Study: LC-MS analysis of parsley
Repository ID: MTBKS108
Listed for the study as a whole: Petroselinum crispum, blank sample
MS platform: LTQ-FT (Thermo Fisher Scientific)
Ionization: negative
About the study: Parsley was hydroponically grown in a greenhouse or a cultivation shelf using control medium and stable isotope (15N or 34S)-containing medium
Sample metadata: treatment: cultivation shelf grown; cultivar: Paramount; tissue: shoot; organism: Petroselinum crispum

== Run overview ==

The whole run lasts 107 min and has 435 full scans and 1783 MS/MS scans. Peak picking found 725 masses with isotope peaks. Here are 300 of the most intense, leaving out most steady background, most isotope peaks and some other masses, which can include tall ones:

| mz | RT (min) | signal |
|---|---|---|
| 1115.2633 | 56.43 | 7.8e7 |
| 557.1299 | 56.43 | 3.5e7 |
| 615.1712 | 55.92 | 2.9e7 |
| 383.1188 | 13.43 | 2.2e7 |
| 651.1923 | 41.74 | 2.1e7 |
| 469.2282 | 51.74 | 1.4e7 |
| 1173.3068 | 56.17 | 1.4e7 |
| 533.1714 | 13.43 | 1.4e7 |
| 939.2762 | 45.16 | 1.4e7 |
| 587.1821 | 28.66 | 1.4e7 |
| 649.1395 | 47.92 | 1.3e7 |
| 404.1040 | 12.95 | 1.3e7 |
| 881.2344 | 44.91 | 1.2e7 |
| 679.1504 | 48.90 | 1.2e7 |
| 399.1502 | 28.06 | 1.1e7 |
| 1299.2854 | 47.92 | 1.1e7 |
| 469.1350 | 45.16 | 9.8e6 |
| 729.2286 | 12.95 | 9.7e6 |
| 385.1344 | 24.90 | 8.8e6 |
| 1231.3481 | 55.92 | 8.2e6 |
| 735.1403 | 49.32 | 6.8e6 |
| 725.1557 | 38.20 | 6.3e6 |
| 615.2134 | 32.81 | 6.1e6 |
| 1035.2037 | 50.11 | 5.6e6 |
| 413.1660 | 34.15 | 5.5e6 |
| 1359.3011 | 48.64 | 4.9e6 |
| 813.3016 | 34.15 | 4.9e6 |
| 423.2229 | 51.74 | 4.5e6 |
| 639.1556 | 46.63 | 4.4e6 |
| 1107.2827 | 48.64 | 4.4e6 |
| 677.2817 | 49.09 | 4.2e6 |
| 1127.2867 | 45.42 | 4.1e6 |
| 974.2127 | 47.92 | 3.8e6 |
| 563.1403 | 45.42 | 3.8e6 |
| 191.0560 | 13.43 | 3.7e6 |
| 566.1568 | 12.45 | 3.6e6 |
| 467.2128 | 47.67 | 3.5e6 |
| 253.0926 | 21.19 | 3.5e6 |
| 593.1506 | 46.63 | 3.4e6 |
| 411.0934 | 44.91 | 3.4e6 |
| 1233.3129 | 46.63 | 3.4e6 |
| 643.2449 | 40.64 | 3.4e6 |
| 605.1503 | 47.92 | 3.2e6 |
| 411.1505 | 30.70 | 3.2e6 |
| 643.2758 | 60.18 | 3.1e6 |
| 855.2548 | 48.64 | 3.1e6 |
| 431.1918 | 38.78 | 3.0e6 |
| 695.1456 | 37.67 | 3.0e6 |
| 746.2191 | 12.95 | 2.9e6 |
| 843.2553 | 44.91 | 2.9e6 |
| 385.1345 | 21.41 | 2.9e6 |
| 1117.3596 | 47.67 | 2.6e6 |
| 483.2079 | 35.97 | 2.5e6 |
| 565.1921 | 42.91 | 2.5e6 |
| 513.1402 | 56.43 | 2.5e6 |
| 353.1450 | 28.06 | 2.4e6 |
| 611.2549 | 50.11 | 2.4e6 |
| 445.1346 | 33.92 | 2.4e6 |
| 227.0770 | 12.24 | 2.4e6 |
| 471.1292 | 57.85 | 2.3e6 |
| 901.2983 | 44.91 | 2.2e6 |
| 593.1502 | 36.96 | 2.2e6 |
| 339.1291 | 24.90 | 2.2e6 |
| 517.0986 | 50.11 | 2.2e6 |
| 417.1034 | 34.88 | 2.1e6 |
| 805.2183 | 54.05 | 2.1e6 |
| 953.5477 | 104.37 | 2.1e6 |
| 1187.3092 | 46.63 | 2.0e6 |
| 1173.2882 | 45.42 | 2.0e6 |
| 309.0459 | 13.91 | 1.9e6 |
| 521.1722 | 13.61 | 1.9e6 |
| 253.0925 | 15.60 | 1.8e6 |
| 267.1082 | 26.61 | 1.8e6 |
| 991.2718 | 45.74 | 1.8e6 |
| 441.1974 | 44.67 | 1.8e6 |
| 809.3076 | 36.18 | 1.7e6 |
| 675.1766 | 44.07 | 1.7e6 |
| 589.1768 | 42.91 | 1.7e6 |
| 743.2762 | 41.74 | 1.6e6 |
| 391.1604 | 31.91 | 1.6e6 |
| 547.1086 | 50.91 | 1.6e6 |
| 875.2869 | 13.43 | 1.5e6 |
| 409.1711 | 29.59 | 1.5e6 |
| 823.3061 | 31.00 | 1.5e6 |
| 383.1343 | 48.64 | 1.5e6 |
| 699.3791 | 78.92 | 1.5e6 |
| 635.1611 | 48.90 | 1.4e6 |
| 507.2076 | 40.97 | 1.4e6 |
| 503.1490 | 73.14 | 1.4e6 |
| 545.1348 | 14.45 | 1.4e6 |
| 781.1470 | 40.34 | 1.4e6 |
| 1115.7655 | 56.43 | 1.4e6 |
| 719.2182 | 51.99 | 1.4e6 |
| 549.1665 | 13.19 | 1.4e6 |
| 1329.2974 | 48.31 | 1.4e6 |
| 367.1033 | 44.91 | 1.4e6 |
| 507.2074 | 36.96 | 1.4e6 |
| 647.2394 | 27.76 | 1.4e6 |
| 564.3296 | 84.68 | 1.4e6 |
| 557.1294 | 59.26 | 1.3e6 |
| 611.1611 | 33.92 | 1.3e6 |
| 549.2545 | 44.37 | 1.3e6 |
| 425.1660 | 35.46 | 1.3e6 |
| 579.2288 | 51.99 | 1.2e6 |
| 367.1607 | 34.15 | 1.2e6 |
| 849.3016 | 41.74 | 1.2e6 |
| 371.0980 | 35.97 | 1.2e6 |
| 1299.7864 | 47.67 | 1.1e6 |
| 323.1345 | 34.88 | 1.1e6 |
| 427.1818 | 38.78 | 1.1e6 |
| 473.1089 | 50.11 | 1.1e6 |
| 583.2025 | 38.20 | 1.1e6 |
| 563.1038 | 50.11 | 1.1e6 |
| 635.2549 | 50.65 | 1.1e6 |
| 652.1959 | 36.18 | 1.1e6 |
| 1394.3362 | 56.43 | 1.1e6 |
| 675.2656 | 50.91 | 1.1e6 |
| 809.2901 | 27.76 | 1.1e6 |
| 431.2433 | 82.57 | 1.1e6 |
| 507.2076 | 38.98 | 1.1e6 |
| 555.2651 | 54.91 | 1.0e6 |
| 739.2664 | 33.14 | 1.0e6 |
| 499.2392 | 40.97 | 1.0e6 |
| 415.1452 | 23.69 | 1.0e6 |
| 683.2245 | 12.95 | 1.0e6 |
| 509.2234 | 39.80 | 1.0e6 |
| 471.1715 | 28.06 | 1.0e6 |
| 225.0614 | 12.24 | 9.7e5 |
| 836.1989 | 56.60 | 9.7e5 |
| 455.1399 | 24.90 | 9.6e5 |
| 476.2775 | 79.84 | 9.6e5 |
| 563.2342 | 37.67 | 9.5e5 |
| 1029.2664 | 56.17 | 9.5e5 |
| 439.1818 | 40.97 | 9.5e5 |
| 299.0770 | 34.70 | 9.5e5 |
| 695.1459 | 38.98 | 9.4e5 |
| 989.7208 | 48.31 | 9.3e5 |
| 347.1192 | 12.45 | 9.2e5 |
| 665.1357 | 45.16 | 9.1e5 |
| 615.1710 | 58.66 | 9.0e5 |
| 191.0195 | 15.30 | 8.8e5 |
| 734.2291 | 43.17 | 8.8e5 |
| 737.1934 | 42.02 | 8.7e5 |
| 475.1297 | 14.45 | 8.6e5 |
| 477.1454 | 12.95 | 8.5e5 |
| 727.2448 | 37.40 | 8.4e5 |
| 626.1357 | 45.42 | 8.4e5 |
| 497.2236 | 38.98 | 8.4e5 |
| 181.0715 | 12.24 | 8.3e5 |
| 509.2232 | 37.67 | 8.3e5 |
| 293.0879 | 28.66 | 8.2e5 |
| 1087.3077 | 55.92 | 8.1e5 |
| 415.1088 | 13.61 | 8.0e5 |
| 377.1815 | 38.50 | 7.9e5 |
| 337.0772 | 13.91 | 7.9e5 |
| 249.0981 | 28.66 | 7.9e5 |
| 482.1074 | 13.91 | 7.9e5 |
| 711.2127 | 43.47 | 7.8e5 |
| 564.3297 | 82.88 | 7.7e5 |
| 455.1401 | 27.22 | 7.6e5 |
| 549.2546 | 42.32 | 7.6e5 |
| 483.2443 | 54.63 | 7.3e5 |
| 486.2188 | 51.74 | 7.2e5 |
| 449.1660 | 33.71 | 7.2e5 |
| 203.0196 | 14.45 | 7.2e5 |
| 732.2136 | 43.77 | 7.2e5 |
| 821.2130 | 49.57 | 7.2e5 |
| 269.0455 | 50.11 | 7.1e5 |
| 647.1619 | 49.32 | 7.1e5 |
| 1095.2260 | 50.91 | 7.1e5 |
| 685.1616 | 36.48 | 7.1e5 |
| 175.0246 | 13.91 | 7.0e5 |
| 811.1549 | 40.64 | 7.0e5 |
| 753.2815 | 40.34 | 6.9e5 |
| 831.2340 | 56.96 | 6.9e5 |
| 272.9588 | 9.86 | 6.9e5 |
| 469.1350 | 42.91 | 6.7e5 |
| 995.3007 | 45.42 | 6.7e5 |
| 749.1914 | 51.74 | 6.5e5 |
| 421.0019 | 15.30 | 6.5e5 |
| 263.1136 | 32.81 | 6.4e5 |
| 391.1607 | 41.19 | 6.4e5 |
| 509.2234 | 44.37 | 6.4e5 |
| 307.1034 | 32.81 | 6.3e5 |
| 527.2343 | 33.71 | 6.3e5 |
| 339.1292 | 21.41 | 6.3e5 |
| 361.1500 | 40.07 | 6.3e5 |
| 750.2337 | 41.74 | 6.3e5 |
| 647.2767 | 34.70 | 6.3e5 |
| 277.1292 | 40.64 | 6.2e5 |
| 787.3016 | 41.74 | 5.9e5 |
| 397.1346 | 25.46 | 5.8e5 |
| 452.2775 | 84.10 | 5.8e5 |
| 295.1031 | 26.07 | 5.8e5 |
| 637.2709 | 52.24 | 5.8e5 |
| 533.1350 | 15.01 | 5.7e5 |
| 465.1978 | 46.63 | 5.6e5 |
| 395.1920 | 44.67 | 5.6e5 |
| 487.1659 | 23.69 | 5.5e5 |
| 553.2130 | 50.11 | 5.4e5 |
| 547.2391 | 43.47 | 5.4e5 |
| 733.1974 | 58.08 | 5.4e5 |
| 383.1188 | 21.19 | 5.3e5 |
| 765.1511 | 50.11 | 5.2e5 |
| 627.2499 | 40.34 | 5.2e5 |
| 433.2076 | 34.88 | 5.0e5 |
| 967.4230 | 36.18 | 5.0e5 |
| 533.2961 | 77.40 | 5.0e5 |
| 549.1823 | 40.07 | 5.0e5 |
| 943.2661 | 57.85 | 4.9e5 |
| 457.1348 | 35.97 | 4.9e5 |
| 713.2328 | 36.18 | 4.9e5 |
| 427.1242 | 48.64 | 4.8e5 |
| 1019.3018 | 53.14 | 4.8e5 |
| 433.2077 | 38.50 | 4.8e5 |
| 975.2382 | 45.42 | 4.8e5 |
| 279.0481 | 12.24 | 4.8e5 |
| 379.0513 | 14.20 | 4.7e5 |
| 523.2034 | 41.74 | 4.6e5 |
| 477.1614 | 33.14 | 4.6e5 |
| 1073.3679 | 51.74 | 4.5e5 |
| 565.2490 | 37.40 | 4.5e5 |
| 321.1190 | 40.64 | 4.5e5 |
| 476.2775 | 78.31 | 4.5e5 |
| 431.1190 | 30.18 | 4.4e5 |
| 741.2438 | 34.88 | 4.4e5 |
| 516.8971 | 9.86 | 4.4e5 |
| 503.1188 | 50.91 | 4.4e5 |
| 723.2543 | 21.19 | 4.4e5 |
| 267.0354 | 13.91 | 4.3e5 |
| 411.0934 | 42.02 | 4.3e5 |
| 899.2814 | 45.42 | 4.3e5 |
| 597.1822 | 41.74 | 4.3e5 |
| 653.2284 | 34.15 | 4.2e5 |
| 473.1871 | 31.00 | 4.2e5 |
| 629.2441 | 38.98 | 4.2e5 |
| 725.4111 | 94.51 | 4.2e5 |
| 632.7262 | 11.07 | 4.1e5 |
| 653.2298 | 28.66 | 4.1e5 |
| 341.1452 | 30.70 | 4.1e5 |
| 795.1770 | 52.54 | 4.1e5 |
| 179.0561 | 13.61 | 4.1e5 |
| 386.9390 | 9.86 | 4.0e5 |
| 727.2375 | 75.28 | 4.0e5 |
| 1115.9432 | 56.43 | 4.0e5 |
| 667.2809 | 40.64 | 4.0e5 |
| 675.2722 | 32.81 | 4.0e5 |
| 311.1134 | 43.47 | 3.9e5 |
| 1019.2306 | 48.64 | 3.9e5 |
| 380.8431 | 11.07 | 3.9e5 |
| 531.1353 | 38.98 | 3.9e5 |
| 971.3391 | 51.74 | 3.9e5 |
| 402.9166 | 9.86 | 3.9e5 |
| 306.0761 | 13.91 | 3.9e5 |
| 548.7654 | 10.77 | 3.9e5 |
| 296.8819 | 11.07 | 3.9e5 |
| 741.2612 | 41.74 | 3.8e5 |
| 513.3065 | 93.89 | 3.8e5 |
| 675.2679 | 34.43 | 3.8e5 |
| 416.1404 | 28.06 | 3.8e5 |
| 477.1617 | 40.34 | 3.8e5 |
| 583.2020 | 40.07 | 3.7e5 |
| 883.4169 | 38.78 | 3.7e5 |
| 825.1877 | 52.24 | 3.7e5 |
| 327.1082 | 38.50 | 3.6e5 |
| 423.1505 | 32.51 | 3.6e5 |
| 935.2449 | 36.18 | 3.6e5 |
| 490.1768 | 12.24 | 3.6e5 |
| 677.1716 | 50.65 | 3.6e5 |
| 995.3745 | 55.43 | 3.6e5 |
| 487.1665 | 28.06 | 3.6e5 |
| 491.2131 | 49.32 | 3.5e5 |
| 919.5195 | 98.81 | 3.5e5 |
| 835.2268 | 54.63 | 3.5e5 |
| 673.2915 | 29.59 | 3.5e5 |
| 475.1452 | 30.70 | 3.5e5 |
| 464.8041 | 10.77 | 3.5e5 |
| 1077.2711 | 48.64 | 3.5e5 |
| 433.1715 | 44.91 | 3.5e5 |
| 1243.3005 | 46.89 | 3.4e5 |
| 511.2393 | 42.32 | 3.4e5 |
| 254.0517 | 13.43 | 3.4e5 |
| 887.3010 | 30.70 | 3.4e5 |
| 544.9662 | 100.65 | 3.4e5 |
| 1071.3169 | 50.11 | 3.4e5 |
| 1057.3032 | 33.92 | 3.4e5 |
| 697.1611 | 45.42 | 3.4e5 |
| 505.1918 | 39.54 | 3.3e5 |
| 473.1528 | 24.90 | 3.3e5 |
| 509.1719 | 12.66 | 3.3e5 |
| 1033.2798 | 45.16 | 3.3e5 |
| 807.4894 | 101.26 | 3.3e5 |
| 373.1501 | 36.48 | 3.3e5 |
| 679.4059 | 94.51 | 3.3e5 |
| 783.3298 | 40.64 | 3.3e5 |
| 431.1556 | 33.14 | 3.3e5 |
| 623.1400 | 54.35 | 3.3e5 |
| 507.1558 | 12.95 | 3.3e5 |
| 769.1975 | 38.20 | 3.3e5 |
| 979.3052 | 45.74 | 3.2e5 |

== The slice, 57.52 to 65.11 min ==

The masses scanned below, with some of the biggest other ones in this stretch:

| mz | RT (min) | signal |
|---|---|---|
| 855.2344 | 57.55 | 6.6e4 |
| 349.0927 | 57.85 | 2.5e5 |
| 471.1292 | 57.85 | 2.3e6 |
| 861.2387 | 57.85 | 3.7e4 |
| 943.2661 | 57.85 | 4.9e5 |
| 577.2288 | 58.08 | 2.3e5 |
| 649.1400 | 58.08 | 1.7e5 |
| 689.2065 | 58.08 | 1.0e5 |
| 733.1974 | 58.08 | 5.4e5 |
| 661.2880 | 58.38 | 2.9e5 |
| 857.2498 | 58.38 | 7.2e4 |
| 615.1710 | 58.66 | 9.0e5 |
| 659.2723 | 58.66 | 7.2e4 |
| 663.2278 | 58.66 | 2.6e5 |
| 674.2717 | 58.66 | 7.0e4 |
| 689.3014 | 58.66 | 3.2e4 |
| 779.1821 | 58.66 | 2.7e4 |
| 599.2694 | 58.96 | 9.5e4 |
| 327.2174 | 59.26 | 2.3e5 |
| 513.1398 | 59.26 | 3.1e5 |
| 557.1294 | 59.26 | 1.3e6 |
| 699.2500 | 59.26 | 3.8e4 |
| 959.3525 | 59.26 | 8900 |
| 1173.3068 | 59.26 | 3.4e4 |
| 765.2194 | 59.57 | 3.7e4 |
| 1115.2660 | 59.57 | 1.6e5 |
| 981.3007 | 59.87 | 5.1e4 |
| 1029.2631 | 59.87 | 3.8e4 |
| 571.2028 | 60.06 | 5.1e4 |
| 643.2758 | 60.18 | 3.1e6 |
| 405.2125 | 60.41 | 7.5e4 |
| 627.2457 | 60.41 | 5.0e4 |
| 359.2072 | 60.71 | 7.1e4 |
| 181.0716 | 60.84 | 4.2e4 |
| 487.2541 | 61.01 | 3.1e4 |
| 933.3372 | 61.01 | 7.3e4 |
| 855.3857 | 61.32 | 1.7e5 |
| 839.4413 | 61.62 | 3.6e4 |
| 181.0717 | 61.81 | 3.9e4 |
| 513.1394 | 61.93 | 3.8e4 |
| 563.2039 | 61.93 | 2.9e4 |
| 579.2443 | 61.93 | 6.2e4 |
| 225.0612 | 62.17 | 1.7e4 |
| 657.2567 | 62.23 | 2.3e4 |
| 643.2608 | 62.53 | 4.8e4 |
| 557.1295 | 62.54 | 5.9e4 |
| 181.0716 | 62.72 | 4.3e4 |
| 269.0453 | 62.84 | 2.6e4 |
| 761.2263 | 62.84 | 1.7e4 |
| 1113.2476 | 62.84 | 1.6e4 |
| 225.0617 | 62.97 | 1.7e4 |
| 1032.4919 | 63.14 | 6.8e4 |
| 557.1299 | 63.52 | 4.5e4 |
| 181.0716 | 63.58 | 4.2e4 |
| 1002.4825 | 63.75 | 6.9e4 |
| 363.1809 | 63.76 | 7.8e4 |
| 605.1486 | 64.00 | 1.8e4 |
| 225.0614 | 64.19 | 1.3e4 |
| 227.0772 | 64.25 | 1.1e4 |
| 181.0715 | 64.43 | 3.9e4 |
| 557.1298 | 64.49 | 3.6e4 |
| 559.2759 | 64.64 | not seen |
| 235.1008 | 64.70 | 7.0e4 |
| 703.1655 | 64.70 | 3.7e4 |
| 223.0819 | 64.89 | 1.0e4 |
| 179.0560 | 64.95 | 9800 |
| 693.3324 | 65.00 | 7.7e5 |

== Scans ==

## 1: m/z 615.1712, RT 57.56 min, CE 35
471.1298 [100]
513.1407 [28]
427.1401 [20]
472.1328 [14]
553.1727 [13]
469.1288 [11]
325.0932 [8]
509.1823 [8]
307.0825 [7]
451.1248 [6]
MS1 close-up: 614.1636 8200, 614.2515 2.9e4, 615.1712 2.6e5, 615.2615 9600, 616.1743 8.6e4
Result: C30H31O14-; most likely C30H32O14 as [M-H]-. No structure assigned.
Possible structures for C30H32O14 [M-H]- (probability): CC(O)(CC(=O)O)CC(=O)OCC1OC(OC(=O)C=Cc2ccc(O)cc2)C(OC(=O)C=Cc2ccc(O)cc2)C(O)C1O (in silico), p=0.13 | none of these, p=0.87
Peak formulas, by exact mass: 307.0825: C15H15O7- | 325.0932: C15H17O8- | 427.1401: C23H23O8- loss of C7H8O6 | 451.1248: C21H23O11- loss of C9H8O3 | 469.1288: C28H21O7- | 471.1298: C24H23O10- loss of C6H8O4 | 509.1823: C28H29O9- loss of C2H2O5 | 513.1407: C26H25O11- loss of C4H6O3 | 553.1727: C29H29O11- loss of CH2O3

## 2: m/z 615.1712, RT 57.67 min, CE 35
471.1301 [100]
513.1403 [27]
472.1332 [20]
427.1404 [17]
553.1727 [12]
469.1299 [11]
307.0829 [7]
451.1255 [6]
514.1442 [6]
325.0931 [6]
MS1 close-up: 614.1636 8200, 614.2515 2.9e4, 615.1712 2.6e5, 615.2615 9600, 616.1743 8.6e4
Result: C30H31O14-; most likely C30H32O14 as [M-H]-. No structure assigned.
Possible structures for C30H32O14 [M-H]- (probability): CC(O)(CC(=O)O)CC(=O)OCC1OC(OC(=O)C=Cc2ccc(O)cc2)C(OC(=O)C=Cc2ccc(O)cc2)C(O)C1O (in silico), p=0.13 | none of these, p=0.87
Peak formulas, by exact mass: 307.0829: C15H15O7- | 325.0931: C15H17O8- | 427.1404: C23H23O8- loss of C7H8O6 | 451.1255: C21H23O11- loss of C9H8O3 | 469.1299: C28H21O7- | 471.1301: C24H23O10- loss of C6H8O4 | 513.1403: C26H25O11- loss of C4H6O3 | 553.1727: C29H29O11- loss of CH2O3

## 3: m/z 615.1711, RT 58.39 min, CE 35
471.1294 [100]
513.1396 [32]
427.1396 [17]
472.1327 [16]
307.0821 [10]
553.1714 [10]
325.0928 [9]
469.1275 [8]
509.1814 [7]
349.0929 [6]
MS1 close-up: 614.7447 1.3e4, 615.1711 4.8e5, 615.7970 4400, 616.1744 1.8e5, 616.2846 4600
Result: C30H31O14-; most likely C30H32O14 as [M-H]-. No structure assigned.
Possible structures for C30H32O14 [M-H]- (probability): CC(O)(CC(=O)O)CC(=O)OCC1OC(OC(=O)C=Cc2ccc(O)cc2)C(OC(=O)C=Cc2ccc(O)cc2)C(O)C1O (in silico), p=0.13 | none of these, p=0.87
Peak formulas, by exact mass: 307.0821: C15H15O7- | 325.0928: C15H17O8- | 349.0929: C17H17O8- | 427.1396: C23H23O8- loss of C7H8O6 | 469.1275: C28H21O7- | 471.1294: C24H23O10- loss of C6H8O4 | 509.1814: C28H29O9- loss of C2H2O5 | 513.1396: C26H25O11- loss of C4H6O3 | 553.1714: C29H29O11- loss of CH2O3

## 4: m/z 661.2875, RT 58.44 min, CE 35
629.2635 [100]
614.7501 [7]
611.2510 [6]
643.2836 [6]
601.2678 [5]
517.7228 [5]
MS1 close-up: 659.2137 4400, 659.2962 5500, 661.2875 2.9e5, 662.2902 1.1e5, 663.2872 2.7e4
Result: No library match. Candidate ion formulas, none certain: C35H41N4O9-, score 0.12. Precursor loses CH4O to 629.2635.

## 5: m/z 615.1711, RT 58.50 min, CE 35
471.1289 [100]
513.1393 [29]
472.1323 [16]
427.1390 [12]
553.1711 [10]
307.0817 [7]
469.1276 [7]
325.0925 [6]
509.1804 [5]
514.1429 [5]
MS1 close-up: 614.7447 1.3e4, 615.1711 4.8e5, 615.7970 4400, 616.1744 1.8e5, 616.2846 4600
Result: C30H31O14-; most likely C30H32O14 as [M-H]-. No structure assigned.
Possible structures for C30H32O14 [M-H]- (probability): CC(O)(CC(=O)O)CC(=O)OCC1OC(OC(=O)C=Cc2ccc(O)cc2)C(OC(=O)C=Cc2ccc(O)cc2)C(O)C1O (in silico), p=0.13 | none of these, p=0.87
Peak formulas, by exact mass: 307.0817: C15H15O7- | 325.0925: C15H17O8- | 427.1390: C23H23O8- loss of C7H8O6 | 469.1276: C28H21O7- | 471.1289: C24H23O10- loss of C6H8O4 | 509.1804: C28H29O9- loss of C2H2O5 | 513.1393: C26H25O11- loss of C4H6O3 | 553.1711: C29H29O11- loss of CH2O3

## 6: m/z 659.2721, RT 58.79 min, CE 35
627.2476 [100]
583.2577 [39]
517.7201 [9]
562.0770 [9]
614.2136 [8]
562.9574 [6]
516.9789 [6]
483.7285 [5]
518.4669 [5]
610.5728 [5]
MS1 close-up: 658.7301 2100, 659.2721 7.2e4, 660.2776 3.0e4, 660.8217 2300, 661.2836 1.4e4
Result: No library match. Candidate ion formulas, none certain: C35H39N4O9-, score 0.14. Precursor loses CH4O to 627.2476.

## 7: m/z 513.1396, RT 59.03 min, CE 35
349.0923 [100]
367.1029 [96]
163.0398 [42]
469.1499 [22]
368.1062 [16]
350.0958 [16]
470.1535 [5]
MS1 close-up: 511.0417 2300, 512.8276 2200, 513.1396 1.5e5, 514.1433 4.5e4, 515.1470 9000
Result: Ion formula C26H25O11-; adduct and structure open.
Peak formulas, by exact mass: 163.0398: C9H7O3- | 349.0923: C17H17O8- loss of C9H8O3 | 367.1029: C17H19O9- loss of C9H6O2 | 469.1499: C25H25O9- loss of CO2

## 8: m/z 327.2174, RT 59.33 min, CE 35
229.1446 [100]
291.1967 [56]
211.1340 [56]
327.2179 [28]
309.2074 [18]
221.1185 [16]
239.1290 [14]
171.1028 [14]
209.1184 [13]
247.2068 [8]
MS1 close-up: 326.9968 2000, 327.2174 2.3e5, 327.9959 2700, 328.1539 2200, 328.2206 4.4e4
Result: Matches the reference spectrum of FA 18:2;O3: C18H32O5, ion [M-H]-. The places of the oxygens and of any double bond are not determined.
Peak formulas, by exact mass: 171.1028: C9H15O3- loss of C9H16O2 | 209.1184: C12H17O3- loss of C6H14O2 | 211.1340: C12H19O3- loss of C6H12O2 | 229.1446: C12H21O4- loss of C6H10O | 239.1290: C13H19O4- loss of C5H12O | 247.2068: C17H27O- loss of CH4O4 | 291.1967: C18H27O3- loss of 2 H2O | 309.2074: C18H29O4- loss of H2O | 327.2179: C18H31O5- (precursor)

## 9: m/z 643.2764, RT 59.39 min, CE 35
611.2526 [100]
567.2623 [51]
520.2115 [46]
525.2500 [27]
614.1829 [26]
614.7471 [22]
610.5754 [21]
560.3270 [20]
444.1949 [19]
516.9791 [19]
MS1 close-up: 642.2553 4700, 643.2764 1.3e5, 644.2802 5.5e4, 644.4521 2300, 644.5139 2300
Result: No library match. Candidate ion formulas, none certain: C35H39N4O8-, score 0.09. Precursor loses CH4O to 611.2526.

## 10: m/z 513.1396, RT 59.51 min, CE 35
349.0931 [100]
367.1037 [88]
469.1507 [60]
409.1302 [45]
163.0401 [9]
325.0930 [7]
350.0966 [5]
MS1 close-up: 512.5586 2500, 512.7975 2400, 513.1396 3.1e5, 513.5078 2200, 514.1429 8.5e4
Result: C26H25O11-; most likely C26H26O11 as [M-H]-. No structure assigned.
Peak formulas, by exact mass: 163.0401: C9H7O3- | 325.0930: C15H17O8- loss of C11H8O3 | 349.0931: C17H17O8- loss of C9H8O3 | 367.1037: C17H19O9- loss of C9H6O2 | 409.1302: C23H21O7- loss of C3H4O4 | 469.1507: C25H25O9- loss of CO2

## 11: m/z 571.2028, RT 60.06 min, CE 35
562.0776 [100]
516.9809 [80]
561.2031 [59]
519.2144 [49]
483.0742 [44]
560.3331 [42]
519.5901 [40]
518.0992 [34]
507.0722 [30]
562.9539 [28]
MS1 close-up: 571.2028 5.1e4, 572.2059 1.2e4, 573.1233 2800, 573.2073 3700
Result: Ion formula probably C26H35O14-. Much of the strong signal is not assigned to this ion.

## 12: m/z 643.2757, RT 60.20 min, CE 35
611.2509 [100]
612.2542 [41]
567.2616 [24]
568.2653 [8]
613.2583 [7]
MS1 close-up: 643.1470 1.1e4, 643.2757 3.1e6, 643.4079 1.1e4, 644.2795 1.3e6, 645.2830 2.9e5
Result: C35H39N4O8-; most likely C35H40N4O8 as [M-H]-. No structure assigned.
Possible structures for C35H40N4O8 [M-H]- (probability): C=CC1=C(C)C(Cc2[nH]c(C3c4[nH]c(Cc5[nH]c(C=O)c(C)c5CCO)c(C)c4C(=O)C3C(=O)OC)c(CCC(=O)O)c2C)NC1=O, p=0.13 | none of these, p=0.87
Peak formulas, by exact mass: 567.2616: C33H35N4O5- loss of C2H4O3 | 611.2509: C34H35N4O7- loss of CH4O

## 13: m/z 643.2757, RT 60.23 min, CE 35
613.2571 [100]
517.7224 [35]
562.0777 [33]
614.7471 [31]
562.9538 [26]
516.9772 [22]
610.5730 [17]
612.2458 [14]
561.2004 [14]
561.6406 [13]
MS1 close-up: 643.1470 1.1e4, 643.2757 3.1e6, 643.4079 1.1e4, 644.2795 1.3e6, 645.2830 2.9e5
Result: Ion formula probably C35H39N4O8-. This scan alone may not settle the call. Much of the strong signal is not assigned to this ion.

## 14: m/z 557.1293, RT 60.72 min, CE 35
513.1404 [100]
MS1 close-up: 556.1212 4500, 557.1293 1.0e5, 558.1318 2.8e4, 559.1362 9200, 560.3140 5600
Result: Ion formula probably C27H25O13-.
Peak formulas, by exact mass: 513.1404: C26H25O11- loss of CO2

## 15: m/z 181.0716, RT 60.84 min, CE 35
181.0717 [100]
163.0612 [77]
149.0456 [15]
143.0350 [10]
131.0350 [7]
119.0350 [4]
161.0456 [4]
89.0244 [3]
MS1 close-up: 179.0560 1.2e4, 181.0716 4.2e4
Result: [M-H]- of C6H14O6; probably Mannitol, OCC(O)C(O)C(O)C(O)CO or a near isomer.
Peak formulas, by exact mass: 89.0244: C3H5O3- loss of C3H8O3 | 119.0350: C4H7O4- loss of C2H6O2 | 131.0350: C5H7O4- | 149.0456: C5H9O5- loss of CH4O | 163.0612: C6H11O5- loss of H2O | 181.0717: C6H13O6- (precursor)

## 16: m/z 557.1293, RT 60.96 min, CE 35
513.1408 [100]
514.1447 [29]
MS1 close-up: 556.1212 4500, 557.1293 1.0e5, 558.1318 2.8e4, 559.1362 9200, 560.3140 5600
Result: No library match. Candidate ion formulas, none certain: C27H25O13-, score 0.64. If right, neutral C27H26O13, [M-H]-. Precursor loses CO2 to 513.1408.

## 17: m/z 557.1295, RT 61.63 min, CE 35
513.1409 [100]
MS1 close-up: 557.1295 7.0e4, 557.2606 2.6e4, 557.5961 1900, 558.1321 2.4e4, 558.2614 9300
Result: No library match. Candidate ion formulas, none certain: C27H25O13-, score 0.82. If right, neutral C27H26O13, [M-H]-. Precursor loses CO2 to 513.1409.

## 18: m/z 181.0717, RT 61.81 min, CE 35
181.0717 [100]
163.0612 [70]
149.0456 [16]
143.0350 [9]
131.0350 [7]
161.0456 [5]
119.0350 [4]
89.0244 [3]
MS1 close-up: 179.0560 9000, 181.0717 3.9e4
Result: [M-H]- of C6H14O6; probably Mannitol, OCC(O)C(O)C(O)C(O)CO or a near isomer. Class: Organooxygen compounds.
Peak formulas, by exact mass: 89.0244: C3H5O3- loss of C3H8O3 | 119.0350: C4H7O4- loss of C2H6O2 | 131.0350: C5H7O4- | 149.0456: C5H9O5- loss of CH4O | 163.0612: C6H11O5- loss of H2O | 181.0717: C6H13O6- (precursor)

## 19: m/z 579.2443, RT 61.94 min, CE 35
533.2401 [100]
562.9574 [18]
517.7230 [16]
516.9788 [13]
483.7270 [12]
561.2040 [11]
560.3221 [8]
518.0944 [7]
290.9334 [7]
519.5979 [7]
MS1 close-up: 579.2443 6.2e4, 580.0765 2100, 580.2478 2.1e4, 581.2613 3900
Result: Ion formula probably C29H39O12-.
Peak formulas, by exact mass: 533.2401: C28H37O10- loss of CH2O2

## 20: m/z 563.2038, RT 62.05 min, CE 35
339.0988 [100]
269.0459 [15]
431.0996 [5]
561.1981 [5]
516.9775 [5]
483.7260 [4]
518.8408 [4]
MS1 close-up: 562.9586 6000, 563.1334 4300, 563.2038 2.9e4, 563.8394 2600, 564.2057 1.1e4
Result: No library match. Candidate ion formulas, none certain: C28H36O10P-, score 0.22.

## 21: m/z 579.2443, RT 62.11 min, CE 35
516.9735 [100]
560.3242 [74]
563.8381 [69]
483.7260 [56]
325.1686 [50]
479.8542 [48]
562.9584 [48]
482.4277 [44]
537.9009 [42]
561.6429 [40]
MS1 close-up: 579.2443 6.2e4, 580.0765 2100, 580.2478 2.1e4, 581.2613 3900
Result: Ion formula probably C29H39O12-. This scan alone may not settle the call. Much of the strong signal is not assigned to this ion.

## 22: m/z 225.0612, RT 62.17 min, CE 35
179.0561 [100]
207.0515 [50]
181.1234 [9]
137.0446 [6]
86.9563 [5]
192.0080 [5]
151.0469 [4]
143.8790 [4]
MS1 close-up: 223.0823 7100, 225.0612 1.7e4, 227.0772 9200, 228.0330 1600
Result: Ion formula C7H13O8-; adduct and structure open.
Peak formulas, by exact mass: 137.0446: C4H9O5- loss of C3H4O3 | 179.0561: C6H11O6- loss of CH2O2 | 207.0515: C7H11O7- loss of H2O

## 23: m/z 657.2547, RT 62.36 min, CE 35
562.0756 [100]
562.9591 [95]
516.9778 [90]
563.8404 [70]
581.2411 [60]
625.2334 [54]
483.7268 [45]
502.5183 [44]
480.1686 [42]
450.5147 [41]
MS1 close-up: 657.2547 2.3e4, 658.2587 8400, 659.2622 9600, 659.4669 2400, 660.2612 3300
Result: Ion formula probably C34H41O13-. Much of the strong signal is not assigned to this ion.

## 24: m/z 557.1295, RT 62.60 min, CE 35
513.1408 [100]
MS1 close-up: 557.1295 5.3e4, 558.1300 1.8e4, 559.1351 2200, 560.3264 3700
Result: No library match. Candidate ion formulas, none certain: C27H25O13-, score 0.83. If right, neutral C27H26O13, [M-H]-. Precursor loses CO2 to 513.1408.

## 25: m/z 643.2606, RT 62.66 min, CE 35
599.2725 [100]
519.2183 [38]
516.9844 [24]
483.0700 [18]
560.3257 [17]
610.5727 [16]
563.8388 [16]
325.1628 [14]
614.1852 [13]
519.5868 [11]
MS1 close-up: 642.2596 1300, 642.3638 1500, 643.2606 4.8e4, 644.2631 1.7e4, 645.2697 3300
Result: Ion formula probably C30H43O15-. Much of the strong signal is not assigned to this ion.

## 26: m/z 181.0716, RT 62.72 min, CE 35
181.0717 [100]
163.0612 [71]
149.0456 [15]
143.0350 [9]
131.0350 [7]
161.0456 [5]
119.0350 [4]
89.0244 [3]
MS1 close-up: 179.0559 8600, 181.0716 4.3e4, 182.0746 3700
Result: [M-H]- of C6H14O6; probably Mannitol, OCC(O)C(O)C(O)C(O)CO or a near isomer. Class: Organooxygen compounds.
Peak formulas, by exact mass: 89.0244: C3H5O3- loss of C3H8O3 | 119.0350: C4H7O4- loss of C2H6O2 | 131.0350: C5H7O4- | 149.0456: C5H9O5- loss of CH4O | 163.0612: C6H11O5- loss of H2O | 181.0717: C6H13O6- (precursor)

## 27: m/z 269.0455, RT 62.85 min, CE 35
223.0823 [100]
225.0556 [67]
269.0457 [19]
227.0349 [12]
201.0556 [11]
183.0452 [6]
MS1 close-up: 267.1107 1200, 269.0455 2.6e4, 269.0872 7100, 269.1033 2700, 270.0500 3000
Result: C15H9O5-; most likely C15H10O5 as [M-H]-. No structure assigned.

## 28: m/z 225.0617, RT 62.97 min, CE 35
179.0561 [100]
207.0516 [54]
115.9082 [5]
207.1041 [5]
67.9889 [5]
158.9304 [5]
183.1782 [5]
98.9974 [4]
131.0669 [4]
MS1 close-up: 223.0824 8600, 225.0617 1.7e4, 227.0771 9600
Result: Ion formula C7H13O8-; adduct and structure open.
Peak formulas, by exact mass: 179.0561: C6H11O6- loss of CH2O2 | 207.0516: C7H11O7- loss of H2O

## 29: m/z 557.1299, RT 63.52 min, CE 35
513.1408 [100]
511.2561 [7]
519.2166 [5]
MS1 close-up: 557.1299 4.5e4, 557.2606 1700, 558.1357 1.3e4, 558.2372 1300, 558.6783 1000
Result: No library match. Candidate ion formulas, none certain: C27H25O13-, score 0.73. If right, neutral C27H26O13, [M-H]-. Precursor loses CO2 to 513.1408.

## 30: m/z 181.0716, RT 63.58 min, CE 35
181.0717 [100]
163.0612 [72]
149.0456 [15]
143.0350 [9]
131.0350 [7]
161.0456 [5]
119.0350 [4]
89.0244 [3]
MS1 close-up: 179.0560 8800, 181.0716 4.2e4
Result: [M-H]- of C6H14O6; probably Mannitol, OCC(O)C(O)C(O)C(O)CO or a near isomer.
Peak formulas, by exact mass: 89.0244: C3H5O3- loss of C3H8O3 | 119.0350: C4H7O4- loss of C2H6O2 | 131.0350: C5H7O4- | 149.0456: C5H9O5- loss of CH4O | 163.0612: C6H11O5- loss of H2O | 181.0717: C6H13O6- (precursor)

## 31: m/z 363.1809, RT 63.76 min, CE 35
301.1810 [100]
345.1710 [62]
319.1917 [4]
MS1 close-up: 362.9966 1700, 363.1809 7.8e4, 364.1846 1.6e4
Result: C20H27O6-; most likely C20H28O6 as [M-H]-. No structure assigned.
Possible structures for C20H28O6 [M-H]- (probability): gibberellin A44 diacid, C=C1CC23CC1(O)CCC2C1(CO)CCCC(C)(C(=O)O)C1C3C(=O)O, p=0.07 | C=C1CC23CC1(O)CCC2C1(C)CC(O)CC(C)(C(=O)O)C1C3C(=O)O, p=0.04 | none of these, p=0.89
Peak formulas, by exact mass: 301.1810: C19H25O3- loss of CH2O3 | 319.1917: C19H27O4- loss of CO2 | 345.1710: C20H25O5- loss of H2O

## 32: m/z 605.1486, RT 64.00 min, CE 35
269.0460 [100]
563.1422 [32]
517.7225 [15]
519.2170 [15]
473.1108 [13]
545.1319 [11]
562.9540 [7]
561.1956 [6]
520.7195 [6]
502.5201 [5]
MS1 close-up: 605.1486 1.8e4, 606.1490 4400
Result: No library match. Candidate ion formulas, none certain: C28H29O15-, score 0.22.

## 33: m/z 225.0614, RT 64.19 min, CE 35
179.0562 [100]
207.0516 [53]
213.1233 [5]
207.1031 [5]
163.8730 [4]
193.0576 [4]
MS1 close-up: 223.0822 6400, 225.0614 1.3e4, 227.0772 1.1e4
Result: Ion formula C7H13O8-; adduct and structure open.
Peak formulas, by exact mass: 179.0562: C6H11O6- loss of CH2O2 | 207.0516: C7H11O7- loss of H2O

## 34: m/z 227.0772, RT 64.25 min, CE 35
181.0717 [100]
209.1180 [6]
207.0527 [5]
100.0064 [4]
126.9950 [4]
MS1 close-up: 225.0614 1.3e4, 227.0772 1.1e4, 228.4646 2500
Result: Ion formula probably C7H15O8-.
Peak formulas, by exact mass: 181.0717: C6H13O6- loss of CH2O2

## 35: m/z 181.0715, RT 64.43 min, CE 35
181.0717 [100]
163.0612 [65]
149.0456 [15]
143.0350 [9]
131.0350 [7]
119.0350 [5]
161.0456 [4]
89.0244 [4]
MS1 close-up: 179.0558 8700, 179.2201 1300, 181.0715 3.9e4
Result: [M-H]- of C6H14O6; probably Mannitol, OCC(O)C(O)C(O)C(O)CO or a near isomer.
Peak formulas, by exact mass: 89.0244: C3H5O3- loss of C3H8O3 | 119.0350: C4H7O4- loss of C2H6O2 | 131.0350: C5H7O4- | 149.0456: C5H9O5- loss of CH4O | 163.0612: C6H11O5- loss of H2O | 181.0717: C6H13O6- (precursor)

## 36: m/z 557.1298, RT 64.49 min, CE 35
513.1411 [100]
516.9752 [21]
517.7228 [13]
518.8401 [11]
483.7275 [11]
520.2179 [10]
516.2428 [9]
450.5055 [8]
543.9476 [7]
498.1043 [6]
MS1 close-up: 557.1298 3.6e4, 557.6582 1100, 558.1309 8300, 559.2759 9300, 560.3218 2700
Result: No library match. Candidate ion formulas, none certain: C27H25O13-, score 0.10. Precursor loses CO2 to 513.1411.

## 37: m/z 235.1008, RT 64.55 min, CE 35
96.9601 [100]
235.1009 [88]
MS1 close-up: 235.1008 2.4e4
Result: Ion formula probably C10H19O4S-.
Possible structures for C10H20O4S [M-H]- (probability): dec-3-en-1-yl hydrogen sulfate, CCCCCCC=CCCOS(=O)(=O)O, p=0.10 | dec-9-enyl hydrogen sulfate, C=CCCCCCCCCOS(=O)(=O)O, p=0.06 | CC1CCC(C(C)C)C(OS(=O)(=O)O)C1, p=0.04 | none of these, p=0.80
Peak formulas, by exact mass: 96.9601: HO4S- loss of C10H18 | 235.1009: C10H19O4S- (precursor)

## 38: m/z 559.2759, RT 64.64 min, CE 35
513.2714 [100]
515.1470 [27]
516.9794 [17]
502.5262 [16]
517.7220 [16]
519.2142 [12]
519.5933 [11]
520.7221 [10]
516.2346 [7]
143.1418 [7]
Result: Ion formula probably C27H43O12-. Much of the strong signal is not assigned to this ion.

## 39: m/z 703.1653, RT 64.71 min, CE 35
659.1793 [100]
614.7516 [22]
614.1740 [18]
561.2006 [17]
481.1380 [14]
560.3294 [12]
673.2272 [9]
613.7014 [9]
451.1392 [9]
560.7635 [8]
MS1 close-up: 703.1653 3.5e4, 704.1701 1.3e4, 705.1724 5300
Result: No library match. Candidate ion formulas, none certain: C28H35N2O17S-, score 0.15.

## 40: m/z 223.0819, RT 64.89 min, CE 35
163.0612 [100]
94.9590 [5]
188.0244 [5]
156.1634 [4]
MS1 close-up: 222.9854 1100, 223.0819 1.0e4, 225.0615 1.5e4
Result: Ion formula probably C8H15O7-.
Peak formulas, by exact mass: 163.0612: C6H11O5- loss of C2H4O2

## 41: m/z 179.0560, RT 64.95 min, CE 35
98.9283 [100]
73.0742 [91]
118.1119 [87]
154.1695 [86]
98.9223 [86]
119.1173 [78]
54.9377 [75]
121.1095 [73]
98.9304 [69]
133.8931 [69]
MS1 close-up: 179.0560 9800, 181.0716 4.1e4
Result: Ion formula probably C6H11O6-. Much of the strong signal is not assigned to this ion.

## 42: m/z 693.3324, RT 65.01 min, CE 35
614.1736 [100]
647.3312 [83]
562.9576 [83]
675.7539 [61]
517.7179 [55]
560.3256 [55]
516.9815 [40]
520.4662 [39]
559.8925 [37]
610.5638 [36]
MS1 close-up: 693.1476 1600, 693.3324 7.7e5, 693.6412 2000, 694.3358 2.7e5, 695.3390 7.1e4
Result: Ion formula probably C32H53O16-. Much of the strong signal is not assigned to this ion.

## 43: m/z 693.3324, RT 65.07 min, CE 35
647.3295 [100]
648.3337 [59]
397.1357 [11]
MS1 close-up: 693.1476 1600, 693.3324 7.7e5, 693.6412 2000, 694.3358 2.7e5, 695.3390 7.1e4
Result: Ion formula probably C32H53O16-.
Peak formulas, by exact mass: 397.1357: C15H25O12- | 647.3295: C31H51O14- loss of CH2O2 | 648.3337: C31H52O14-•

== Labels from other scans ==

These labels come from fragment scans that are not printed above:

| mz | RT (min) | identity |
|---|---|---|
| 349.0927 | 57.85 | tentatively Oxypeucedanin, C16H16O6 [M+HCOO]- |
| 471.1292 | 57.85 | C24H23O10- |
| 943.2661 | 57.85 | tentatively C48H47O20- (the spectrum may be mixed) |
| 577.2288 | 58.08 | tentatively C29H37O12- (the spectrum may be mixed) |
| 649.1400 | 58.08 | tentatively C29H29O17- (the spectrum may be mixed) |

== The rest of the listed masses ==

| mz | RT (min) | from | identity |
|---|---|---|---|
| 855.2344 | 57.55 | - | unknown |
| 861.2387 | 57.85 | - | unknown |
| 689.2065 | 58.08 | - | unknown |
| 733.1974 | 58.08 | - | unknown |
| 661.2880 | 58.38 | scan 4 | unknown |
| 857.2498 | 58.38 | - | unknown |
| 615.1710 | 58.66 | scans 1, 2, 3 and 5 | probably C30H32O14 [M-H]- |
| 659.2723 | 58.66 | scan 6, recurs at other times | unknown (perhaps background, or a peak's tail) |
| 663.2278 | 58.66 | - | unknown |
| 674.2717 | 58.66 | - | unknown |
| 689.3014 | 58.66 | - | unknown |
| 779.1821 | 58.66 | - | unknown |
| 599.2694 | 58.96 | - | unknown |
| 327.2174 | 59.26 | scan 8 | putatively FA 18:2;O3, C18H32O5 [M-H]- |
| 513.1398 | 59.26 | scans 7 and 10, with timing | C26H25O11-, probably an in-source fragment of the molecule that gives 557.1294 (tentatively C27H25O13-) |
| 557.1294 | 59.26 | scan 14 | tentatively C27H25O13- |
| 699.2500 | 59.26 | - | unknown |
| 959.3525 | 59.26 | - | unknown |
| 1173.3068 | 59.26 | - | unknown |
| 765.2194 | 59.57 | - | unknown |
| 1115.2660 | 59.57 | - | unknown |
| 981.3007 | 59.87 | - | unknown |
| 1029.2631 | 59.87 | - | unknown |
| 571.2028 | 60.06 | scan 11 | tentatively C26H35O14- (the spectrum may be mixed) |
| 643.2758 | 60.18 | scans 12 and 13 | probably C35H40N4O8 [M-H]- |
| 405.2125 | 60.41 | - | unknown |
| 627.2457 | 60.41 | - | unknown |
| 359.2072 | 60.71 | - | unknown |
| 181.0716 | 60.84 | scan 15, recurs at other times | likely Mannitol or an isomer, C6H14O6 [M-H]- (perhaps background, or a peak's tail) |
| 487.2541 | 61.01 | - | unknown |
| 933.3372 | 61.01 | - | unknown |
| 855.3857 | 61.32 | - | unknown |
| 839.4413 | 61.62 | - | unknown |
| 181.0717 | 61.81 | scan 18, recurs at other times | likely Mannitol or an isomer, C6H14O6 [M-H]- (perhaps background, or a peak's tail) |
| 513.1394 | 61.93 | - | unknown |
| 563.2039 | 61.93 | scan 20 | unknown |
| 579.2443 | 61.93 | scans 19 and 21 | tentatively C29H39O12- |
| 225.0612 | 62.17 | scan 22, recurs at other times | C7H13O8- (perhaps background, or a peak's tail) |
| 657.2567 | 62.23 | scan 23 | tentatively C34H41O13- (the spectrum may be mixed) |
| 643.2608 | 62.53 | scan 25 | tentatively C30H43O15- (the spectrum may be mixed) |
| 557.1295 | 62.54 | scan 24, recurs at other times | unknown (perhaps background, or a peak's tail) |
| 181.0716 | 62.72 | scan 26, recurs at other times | likely Mannitol or an isomer, C6H14O6 [M-H]- (perhaps background, or a peak's tail) |
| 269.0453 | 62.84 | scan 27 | probably C15H10O5 [M-H]- |
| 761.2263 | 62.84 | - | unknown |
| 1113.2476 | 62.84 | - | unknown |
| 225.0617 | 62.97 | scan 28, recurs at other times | C7H13O8- (perhaps background, or a peak's tail) |
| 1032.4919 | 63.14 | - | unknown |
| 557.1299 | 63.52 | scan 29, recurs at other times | unknown (perhaps background, or a peak's tail) |
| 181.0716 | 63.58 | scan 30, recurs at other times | likely Mannitol or an isomer, C6H14O6 [M-H]- (perhaps background, or a peak's tail) |
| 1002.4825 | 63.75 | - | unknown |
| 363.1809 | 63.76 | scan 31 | probably C20H28O6 [M-H]- |
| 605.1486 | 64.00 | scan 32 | unknown |
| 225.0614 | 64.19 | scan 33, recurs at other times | C7H13O8- (perhaps background, or a peak's tail) |
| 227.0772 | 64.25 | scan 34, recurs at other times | tentatively C7H15O8- (perhaps background, or a peak's tail) |
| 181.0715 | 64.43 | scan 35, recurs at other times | likely Mannitol or an isomer, C6H14O6 [M-H]- (perhaps background, or a peak's tail) |
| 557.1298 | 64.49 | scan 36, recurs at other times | unknown (perhaps background, or a peak's tail) |
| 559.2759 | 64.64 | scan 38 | tentatively C27H43O12- (the spectrum may be mixed) (not in the survey scan, so doubtful) |
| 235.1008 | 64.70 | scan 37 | tentatively C10H19O4S- |
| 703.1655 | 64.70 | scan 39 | unknown |
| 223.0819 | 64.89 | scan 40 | tentatively C8H15O7- |
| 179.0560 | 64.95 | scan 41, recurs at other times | tentatively C6H11O6- (the spectrum may be mixed) (perhaps background, or a peak's tail) |
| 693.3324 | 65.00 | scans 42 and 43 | tentatively C32H53O16- (the spectrum may be mixed) |